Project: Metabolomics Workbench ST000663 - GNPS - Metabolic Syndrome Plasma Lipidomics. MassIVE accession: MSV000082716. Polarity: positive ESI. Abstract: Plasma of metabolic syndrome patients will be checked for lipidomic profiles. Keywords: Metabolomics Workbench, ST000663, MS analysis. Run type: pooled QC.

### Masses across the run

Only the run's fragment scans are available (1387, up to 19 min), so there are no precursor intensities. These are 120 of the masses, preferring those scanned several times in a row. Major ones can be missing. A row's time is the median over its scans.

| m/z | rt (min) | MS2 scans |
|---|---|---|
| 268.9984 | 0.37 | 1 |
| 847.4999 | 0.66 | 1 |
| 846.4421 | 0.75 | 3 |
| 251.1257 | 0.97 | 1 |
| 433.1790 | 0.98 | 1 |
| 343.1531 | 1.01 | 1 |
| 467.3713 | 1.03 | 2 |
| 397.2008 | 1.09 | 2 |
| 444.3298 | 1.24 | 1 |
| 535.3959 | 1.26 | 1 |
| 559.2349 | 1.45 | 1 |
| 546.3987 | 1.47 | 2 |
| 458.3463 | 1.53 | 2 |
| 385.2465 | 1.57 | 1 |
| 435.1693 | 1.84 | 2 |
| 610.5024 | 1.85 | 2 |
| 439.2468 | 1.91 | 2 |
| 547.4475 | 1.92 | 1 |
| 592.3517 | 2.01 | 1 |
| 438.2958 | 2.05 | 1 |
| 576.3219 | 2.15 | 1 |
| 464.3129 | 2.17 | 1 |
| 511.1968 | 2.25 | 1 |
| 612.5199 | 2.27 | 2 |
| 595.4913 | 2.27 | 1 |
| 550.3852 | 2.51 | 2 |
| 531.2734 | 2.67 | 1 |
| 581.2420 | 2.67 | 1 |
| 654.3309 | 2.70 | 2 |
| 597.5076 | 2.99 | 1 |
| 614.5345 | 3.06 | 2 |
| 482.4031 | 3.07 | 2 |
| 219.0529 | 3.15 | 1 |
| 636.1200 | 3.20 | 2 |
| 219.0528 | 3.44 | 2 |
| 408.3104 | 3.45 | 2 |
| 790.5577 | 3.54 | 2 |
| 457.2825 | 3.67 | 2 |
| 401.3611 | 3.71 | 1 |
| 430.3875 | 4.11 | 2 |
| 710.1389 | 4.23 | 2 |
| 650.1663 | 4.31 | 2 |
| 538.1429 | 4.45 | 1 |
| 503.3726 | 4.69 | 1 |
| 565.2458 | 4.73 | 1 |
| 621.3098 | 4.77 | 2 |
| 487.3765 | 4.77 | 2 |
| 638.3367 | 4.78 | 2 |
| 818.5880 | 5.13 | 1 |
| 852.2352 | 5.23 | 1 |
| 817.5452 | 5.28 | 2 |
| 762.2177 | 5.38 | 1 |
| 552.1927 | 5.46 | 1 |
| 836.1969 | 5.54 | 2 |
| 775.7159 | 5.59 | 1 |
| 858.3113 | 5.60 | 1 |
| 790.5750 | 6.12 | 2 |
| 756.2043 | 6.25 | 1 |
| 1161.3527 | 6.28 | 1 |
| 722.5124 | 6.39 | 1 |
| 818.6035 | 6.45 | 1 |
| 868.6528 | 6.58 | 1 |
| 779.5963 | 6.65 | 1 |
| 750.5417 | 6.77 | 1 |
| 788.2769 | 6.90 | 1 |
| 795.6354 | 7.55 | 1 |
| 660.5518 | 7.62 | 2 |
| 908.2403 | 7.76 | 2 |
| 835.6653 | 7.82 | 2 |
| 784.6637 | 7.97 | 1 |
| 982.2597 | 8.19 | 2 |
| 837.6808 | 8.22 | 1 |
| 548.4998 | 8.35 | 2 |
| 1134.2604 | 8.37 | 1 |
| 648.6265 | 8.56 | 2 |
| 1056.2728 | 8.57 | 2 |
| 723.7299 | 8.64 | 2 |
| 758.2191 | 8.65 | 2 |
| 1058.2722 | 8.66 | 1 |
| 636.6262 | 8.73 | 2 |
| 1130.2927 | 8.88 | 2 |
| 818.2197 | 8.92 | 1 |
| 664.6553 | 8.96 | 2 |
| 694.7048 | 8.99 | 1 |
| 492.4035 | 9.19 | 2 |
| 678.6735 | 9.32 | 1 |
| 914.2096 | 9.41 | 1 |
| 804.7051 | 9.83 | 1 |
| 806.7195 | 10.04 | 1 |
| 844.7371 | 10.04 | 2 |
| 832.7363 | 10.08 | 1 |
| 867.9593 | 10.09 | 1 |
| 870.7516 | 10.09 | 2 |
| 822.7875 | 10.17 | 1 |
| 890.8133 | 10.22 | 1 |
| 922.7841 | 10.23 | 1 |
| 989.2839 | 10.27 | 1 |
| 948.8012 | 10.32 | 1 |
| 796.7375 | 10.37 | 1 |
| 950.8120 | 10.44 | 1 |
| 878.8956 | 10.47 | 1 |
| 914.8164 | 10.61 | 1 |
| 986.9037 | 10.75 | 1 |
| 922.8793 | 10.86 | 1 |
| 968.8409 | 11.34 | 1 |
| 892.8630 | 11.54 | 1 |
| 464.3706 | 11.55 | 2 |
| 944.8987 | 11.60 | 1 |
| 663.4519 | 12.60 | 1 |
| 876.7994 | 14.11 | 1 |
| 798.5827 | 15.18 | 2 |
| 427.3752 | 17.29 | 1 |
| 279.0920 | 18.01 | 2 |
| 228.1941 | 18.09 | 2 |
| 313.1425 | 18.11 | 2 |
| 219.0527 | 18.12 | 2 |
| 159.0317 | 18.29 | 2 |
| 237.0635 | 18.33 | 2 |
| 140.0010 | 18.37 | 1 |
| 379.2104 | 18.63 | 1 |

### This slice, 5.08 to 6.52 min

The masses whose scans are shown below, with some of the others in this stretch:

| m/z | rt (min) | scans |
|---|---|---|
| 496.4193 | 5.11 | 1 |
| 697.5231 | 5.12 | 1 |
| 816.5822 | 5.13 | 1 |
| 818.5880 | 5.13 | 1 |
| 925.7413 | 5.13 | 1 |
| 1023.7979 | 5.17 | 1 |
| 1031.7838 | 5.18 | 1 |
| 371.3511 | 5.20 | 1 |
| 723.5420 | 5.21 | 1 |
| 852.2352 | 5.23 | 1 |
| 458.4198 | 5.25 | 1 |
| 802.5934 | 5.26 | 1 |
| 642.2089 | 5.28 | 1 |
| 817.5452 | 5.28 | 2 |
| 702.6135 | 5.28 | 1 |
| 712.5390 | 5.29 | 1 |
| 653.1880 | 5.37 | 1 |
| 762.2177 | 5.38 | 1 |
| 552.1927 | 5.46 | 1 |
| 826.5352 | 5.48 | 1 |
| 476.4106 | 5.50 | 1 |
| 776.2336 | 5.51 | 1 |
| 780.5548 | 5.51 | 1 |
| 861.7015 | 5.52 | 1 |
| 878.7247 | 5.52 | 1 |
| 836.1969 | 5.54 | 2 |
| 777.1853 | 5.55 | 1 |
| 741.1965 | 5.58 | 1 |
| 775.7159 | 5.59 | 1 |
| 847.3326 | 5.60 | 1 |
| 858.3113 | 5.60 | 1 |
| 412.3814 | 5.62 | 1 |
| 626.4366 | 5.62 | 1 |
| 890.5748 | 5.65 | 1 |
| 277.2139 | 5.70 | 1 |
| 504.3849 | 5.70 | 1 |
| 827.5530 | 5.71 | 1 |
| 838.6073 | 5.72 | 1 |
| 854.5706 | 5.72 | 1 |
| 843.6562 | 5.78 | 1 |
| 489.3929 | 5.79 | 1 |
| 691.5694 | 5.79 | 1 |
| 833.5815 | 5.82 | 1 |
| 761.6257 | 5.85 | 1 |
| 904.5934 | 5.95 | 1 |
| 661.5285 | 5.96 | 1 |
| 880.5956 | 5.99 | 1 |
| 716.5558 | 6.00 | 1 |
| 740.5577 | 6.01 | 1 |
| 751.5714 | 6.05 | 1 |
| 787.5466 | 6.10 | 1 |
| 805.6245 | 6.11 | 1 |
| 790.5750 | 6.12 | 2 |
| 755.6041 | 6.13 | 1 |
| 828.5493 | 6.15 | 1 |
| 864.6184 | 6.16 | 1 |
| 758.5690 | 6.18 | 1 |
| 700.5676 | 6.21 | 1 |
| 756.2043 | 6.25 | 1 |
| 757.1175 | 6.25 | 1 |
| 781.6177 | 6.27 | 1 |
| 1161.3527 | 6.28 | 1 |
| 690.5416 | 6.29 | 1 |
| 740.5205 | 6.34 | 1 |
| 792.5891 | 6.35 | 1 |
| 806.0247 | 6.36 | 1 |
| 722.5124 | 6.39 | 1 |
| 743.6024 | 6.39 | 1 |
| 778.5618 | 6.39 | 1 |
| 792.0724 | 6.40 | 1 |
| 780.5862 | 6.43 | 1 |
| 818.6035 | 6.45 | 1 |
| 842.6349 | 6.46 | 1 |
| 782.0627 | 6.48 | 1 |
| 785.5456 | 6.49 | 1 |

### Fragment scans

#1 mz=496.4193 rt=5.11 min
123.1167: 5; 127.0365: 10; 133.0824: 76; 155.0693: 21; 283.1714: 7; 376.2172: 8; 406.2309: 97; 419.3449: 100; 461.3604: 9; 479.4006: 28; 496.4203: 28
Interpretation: Tentative composition C26H58NO7+. Much of the strong signal is not assigned to this ion.

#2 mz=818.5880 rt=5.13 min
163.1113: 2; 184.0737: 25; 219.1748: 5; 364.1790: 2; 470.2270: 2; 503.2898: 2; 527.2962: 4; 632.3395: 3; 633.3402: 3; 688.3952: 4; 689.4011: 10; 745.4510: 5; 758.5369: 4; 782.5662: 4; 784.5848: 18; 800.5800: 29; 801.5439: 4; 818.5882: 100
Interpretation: Tentative composition C44H85NO10P+.
Fragment ions:
  163.1113 C11H15O+
  184.0737 C5H15NO4P+
  219.1748 C15H23O+
  527.2962 C24H48O10P+
  758.5369 C41H77NO9P+ (loss of C3H8O)
  782.5662 C44H81NO8P+ (loss of 2 H2O)
  800.5800 C44H83NO9P+ (loss of H2O)
  818.5882 C44H85NO10P+ precursor

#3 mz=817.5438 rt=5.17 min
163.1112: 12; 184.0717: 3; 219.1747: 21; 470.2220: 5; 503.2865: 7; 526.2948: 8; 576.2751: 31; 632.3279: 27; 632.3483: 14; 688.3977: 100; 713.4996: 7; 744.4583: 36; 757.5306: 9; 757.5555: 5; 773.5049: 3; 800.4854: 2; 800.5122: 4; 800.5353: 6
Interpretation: Tentative composition C48H73N4O7+. A better scan would help confirm this.
Fragment ions:
  163.1112 C11H15O+
  219.1747 C15H23O+
  503.2865 C26H39N4O6+
  526.2948 C34H40NO4+
  632.3483 C37H48N2O7+•
  688.3977 C40H54N3O7+ (loss of C8H19N)
  713.4996 C44H65N4O4+ (loss of C4H8O3)
  744.4583 C44H62N3O7+ (loss of C4H11N)
  757.5306 C46H69N4O5+ (loss of C2H4O2)

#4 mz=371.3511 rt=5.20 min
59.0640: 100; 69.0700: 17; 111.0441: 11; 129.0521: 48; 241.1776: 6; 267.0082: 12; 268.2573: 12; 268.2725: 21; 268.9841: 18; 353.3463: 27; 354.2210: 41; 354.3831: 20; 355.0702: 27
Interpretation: Tentative composition C23H47O3+. This ion alone may not settle the call.

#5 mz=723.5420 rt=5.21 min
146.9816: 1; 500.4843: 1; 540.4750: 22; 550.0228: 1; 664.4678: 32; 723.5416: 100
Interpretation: A weak lead: SM 34:2;O2, C39H77N2O6P, [M+Na]+.
Fragment ions:
  664.4678 C36H68NNaO6P+ (loss of C3H9N)
  723.5416 C39H77N2NaO6P+ precursor

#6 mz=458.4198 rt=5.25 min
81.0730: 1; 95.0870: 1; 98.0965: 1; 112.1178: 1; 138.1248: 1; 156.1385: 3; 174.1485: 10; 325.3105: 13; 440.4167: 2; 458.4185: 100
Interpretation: C27H56NO4+; most likely C27H55NO4 as [M+H]+. No structure assigned. Likely class: Fatty Acyls.
Fragment ions:
  98.0965 C6H12N+
  156.1385 C9H18NO+
  174.1485 C9H20NO2+
  325.3105 C21H41O2+ (loss of C6H15NO2)
  458.4185 C27H56NO4+ precursor
Structure candidates for C27H55NO4 [M+H]+, most likely first:
  CCCCCCCCCCCCCCCCCC(=O)OC(C)CN(CC(C)O)CC(C)O (in silico) 0.10
  none of these 0.90

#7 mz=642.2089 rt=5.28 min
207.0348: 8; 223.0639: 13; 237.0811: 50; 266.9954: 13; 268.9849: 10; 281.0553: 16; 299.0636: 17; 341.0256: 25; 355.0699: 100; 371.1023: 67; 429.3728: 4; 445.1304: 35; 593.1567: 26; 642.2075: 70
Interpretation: Reads as siloxane background ion.

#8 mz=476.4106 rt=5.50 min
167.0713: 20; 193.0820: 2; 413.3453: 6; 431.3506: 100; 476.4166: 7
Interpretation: Ranked ion formulas (unconfirmed): C30H54NO3+ 0.37.

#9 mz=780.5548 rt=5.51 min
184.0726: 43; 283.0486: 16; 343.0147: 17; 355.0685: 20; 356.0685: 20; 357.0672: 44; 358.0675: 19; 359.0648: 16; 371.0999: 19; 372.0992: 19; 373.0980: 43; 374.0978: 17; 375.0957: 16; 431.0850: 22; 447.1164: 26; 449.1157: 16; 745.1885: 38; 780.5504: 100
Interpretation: PC 36:5, C44H78NO8P, [M+H]+; phosphatidylcholine by its class-specific fragments.
Fragment ions:
  184.0726 C5H15NO4P+
  358.0675 C14H17NO8P+
  780.5504 C44H79NO8P+ precursor

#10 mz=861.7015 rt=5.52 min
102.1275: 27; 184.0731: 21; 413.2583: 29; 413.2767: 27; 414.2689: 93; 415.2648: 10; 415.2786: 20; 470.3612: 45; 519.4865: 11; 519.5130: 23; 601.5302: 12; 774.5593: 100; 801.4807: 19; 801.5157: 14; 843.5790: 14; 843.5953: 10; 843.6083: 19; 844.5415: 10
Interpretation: Tentative composition C48H98N2O8P+.
Fragment ions:
  102.1275 C6H16N+
  184.0731 C5H15NO4P+
  413.2767 C18H42N2O6P+
  519.5130 C35H67O2+
  601.5302 C36H74O4P+

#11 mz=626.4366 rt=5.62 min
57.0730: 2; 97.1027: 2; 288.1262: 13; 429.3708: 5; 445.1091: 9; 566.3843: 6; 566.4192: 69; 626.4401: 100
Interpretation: Ranked ion formulas (unconfirmed): C31H65NO9P+ 0.15. Mass differences fit C2H4O2 to 566.4192.

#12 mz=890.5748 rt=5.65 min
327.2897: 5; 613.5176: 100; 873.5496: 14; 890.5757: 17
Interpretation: C46H85NO13P+; most likely C46H81O13P as [M+NH4]+. No structure assigned. Likely class: Glycerophospholipids.
Fragment ions:
  327.2897 C20H39O3+
  613.5176 C40H69O4+
  873.5496 C46H82O13P+ (loss of NH3)
  890.5757 C46H85NO13P+ precursor

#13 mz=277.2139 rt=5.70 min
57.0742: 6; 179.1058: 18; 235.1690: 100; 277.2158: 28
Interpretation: C18H29O2+; most likely C18H28O2 as [M+H]+. No structure assigned.
Fragment ions:
  179.1058 C11H15O2+ (loss of C7H14)
  235.1690 C15H23O2+ (loss of C3H6)
  277.2158 C18H29O2+ precursor

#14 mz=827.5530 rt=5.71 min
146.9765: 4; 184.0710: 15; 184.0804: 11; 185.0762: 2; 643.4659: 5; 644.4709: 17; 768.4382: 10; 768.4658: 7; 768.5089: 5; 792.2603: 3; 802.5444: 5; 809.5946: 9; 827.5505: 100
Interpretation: Tentative composition C44H80N2O10P+.

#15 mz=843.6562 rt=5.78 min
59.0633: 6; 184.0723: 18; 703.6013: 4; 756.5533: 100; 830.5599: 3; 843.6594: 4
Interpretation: C47H92N2O8P+; most likely C47H88NO8P as [M+NH4]+. No structure assigned.
Fragment ions:
  184.0723 C5H15NO4P+
  756.5533 C42H79NO8P+ (loss of C5H13N)
  843.6594 C47H92N2O8P+ precursor

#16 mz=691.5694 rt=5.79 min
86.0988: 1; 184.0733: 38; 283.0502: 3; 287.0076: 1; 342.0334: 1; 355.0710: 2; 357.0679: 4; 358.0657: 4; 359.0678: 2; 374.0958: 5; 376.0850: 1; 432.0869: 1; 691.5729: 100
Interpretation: SM 33:0;O2, C38H79N2O6P, [M+H]+; sphingomyelin by its class-specific fragments.
Fragment ions:
  184.0733 C5H15NO4P+
  691.5729 C38H80N2O6P+ precursor

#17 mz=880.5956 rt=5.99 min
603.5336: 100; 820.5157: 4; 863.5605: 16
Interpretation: C45H87NO13P+; most likely C45H83O13P as [M+NH4]+. No structure assigned. Likely class: Glycerophospholipids.
Fragment ions:
  603.5336 C39H71O4+
  863.5605 C45H84O13P+ (loss of NH3)

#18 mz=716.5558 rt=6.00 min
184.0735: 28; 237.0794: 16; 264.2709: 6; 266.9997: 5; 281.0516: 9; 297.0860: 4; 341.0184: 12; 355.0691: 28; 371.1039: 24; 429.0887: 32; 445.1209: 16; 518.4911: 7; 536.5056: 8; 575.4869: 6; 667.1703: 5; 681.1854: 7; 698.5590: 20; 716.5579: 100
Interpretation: [M+H]+ of PC O-32:2, C40H78NO7P (rule-based lipid annotation).
Fragment ions:
  184.0735 C5H15NO4P+
  518.4911 C34H64NO2+ (loss of C6H15O5P)
  536.5056 C34H66NO3+ (loss of C6H13O4P)
  716.5579 C40H79NO7P+ precursor

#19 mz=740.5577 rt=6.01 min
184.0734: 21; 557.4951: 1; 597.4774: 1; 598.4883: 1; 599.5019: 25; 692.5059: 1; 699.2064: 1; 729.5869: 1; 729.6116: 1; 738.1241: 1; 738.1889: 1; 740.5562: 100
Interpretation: [M+H]+ of PC O-34:4, C42H78NO7P (rule-based lipid annotation).
Fragment ions:
  184.0734 C5H15NO4P+
  599.5019 C39H67O4+
  740.5562 C42H79NO7P+ precursor

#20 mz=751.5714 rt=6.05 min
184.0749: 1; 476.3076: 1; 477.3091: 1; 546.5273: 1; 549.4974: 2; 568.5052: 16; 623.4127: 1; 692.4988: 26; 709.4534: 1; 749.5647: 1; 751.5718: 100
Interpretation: [M+Na]+ of SM 36:2;O2, C41H81N2O6P.
Fragment ions:
  692.4988 C38H72NNaO6P+ (loss of C3H9N)

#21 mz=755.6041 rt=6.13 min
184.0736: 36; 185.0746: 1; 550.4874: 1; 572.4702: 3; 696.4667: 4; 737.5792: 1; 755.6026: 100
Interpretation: [M+H]+ of SM 38:3;O2, C43H83N2O6P (rule-based lipid annotation).
Fragment ions:
  184.0736 C5H15NO4P+
  755.6026 C43H84N2O6P+ precursor

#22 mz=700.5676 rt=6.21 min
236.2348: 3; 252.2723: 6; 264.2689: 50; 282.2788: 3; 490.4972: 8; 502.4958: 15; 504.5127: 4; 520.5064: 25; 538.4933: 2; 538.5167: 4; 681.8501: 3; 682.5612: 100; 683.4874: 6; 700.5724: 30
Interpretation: Fragments are those of a hexosylceramide. Mass fits HexCer 18:1;O2/16:0, C40H77NO8, as [M+H]+. Double-bond positions are not determined.
Fragment ions:
  264.2689 C18H34N+
  490.4972 C33H64NO+
  502.4958 C34H64NO+ (loss of C6H14O7)
  504.5127 C34H66NO+ (loss of C6H12O7)
  520.5064 C34H66NO2+ (loss of C6H12O6)
  538.5167 C34H68NO3+ (loss of C6H10O5)
  682.5612 C40H76NO7+ (loss of H2O)
  700.5724 C40H78NO8+ precursor

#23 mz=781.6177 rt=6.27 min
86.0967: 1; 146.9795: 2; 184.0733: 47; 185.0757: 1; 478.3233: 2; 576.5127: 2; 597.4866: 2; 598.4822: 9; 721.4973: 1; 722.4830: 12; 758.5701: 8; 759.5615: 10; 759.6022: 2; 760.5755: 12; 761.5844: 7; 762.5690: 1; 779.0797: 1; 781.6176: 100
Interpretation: A weak lead: SM 40:4;O2, C45H85N2O6P, [M+H]+.
Fragment ions:
  184.0733 C5H15NO4P+
  781.6176 C45H86N2O6P+ precursor

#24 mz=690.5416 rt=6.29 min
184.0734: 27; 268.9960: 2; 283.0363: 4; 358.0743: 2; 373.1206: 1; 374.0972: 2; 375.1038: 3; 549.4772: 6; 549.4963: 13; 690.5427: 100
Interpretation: Level 3: PC O-30:1 | C38H76NO7P | [M+H]+.
Fragment ions:
  184.0734 C5H15NO4P+
  690.5427 C38H77NO7P+ precursor

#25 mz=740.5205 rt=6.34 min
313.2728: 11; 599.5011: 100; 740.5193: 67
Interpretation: Composition C41H75NO8P+; not identified further.
Fragment ions:
  313.2728 C19H37O3+
  599.5011 C39H67O4+ (loss of C2H8NO4P)
  740.5193 C41H75NO8P+ precursor

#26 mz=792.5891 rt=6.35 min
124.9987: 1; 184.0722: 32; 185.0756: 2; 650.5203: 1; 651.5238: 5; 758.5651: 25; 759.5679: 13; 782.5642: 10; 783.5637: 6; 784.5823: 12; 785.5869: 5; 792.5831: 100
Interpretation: Level 3: PC O-38:6 | C46H82NO7P | [M+H]+.
Fragment ions:
  184.0722 C5H15NO4P+
  758.5651 C46H79O6P+•
  792.5831 C46H83NO7P+ precursor

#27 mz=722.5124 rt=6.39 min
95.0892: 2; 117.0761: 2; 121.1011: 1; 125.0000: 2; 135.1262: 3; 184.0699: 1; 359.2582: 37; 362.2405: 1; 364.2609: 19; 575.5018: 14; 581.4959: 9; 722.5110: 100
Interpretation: C41H73NO7P+; most likely C41H72NO7P as [M+H]+. No structure assigned.
Fragment ions:
  125.0000 C2H6O4P+
  359.2582 C23H35O3+
  575.5018 C37H67O4+ (loss of C4H6NO3P)
  581.4959 C39H65O3+ (loss of C2H8NO4P)
  722.5110 C41H73NO7P+ precursor

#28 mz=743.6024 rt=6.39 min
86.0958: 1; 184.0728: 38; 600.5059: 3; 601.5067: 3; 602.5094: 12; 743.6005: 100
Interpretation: Lipid: SM 37:2;O2 (C42H83N2O6P, [M+H]+).
Fragment ions:
  184.0728 C5H15NO4P+
  743.6005 C42H84N2O6P+ precursor

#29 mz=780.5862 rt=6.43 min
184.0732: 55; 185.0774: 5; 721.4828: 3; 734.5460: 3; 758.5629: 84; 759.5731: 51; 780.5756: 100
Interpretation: Level 4: C45H83NO7P+.
Fragment ions:
  184.0732 C5H15NO4P+

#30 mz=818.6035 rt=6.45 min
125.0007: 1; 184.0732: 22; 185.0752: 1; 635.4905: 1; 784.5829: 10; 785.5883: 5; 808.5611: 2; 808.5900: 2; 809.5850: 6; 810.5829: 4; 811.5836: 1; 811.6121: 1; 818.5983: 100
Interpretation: ether phosphatidylcholine; PC O-40:7; C48H84NO7P; [M+H]+. Only the total of carbons and double bonds is known.
Fragment ions:
  184.0732 C5H15NO4P+
  818.5983 C48H85NO7P+ precursor

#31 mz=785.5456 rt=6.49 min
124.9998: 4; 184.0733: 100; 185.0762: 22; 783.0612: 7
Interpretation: Tentative composition C42H78N2O9P+.
Fragment ions:
  184.0733 C5H15NO4P+

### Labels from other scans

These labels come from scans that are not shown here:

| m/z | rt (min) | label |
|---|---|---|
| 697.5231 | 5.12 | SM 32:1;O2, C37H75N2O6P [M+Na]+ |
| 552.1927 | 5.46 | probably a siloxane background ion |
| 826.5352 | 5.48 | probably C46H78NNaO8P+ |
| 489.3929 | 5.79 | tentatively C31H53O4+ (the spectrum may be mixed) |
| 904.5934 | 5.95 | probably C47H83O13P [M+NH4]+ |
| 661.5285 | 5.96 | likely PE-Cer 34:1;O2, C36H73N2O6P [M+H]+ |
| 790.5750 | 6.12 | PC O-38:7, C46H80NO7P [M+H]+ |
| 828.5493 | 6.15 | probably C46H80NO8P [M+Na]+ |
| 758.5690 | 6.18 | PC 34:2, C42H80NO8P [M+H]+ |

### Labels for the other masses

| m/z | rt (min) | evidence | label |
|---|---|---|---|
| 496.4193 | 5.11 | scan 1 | tentatively C26H58NO7+ (the spectrum may be mixed) |
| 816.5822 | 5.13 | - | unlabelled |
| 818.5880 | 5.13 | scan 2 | tentatively C44H85NO10P+ |
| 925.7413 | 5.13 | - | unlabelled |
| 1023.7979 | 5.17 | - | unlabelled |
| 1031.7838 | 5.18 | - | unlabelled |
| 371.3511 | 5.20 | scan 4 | tentatively C23H47O3+ |
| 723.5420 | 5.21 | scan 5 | tentatively SM 34:2;O2, C39H77N2O6P [M+Na]+ |
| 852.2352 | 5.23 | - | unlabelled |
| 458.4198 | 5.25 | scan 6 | probably C27H55NO4 [M+H]+ |
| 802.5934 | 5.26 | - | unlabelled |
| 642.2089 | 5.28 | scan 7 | probably a siloxane background ion |
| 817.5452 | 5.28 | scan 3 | tentatively C48H73N4O7+ |
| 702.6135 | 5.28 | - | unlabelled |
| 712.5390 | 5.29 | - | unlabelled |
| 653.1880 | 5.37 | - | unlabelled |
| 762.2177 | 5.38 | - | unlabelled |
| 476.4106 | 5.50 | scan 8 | unlabelled |
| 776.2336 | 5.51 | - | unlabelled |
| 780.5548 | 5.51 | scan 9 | PC 36:5, C44H78NO8P [M+H]+ |
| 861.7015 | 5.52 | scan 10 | tentatively C48H98N2O8P+ |
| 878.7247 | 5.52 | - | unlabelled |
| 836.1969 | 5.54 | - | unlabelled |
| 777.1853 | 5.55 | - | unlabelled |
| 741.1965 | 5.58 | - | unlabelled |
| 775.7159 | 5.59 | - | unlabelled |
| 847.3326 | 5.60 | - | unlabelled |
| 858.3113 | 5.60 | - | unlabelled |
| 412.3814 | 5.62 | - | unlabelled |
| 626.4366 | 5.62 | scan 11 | unlabelled |
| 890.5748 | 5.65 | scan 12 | probably C46H81O13P [M+NH4]+ |
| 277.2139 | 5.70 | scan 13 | probably C18H28O2 [M+H]+ |
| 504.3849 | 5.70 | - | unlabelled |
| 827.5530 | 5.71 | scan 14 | tentatively C44H80N2O10P+ |
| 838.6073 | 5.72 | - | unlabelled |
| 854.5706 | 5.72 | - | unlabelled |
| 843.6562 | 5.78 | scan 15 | probably C47H88NO8P [M+NH4]+ |
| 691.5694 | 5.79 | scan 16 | SM 33:0;O2, C38H79N2O6P [M+H]+ |
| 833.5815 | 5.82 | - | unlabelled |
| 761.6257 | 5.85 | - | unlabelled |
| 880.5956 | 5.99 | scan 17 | probably C45H83O13P [M+NH4]+ |
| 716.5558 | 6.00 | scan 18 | PC O-32:2, C40H78NO7P [M+H]+ |
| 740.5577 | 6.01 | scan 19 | PC O-34:4, C42H78NO7P [M+H]+ |
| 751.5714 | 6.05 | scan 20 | SM 36:2;O2, C41H81N2O6P [M+Na]+ |
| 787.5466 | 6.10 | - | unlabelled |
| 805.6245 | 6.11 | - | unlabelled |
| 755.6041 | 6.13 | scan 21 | SM 38:3;O2, C43H83N2O6P [M+H]+ |
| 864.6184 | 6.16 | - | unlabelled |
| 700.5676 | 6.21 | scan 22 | HexCer 18:1;O2/16:0, C40H77NO8 [M+H]+ |
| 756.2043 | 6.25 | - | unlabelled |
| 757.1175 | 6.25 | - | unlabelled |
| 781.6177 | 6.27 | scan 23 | tentatively SM 40:4;O2, C45H85N2O6P [M+H]+ |
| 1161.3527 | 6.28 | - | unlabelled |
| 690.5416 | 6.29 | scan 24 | PC O-30:1, C38H76NO7P [M+H]+ |
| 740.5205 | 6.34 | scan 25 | C41H75NO8P+ |
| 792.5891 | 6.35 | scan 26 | PC O-38:6, C46H82NO7P [M+H]+ |
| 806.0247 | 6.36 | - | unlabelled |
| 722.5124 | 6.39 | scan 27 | probably C41H72NO7P [M+H]+ |
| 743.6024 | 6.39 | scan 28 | SM 37:2;O2, C42H83N2O6P [M+H]+ |
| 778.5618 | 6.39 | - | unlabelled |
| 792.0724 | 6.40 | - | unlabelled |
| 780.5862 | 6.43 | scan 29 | C45H83NO7P+ |
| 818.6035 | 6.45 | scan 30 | PC O-40:7, C48H84NO7P [M+H]+ |
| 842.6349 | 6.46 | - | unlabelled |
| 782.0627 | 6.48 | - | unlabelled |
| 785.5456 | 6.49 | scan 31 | tentatively C42H78N2O9P+ |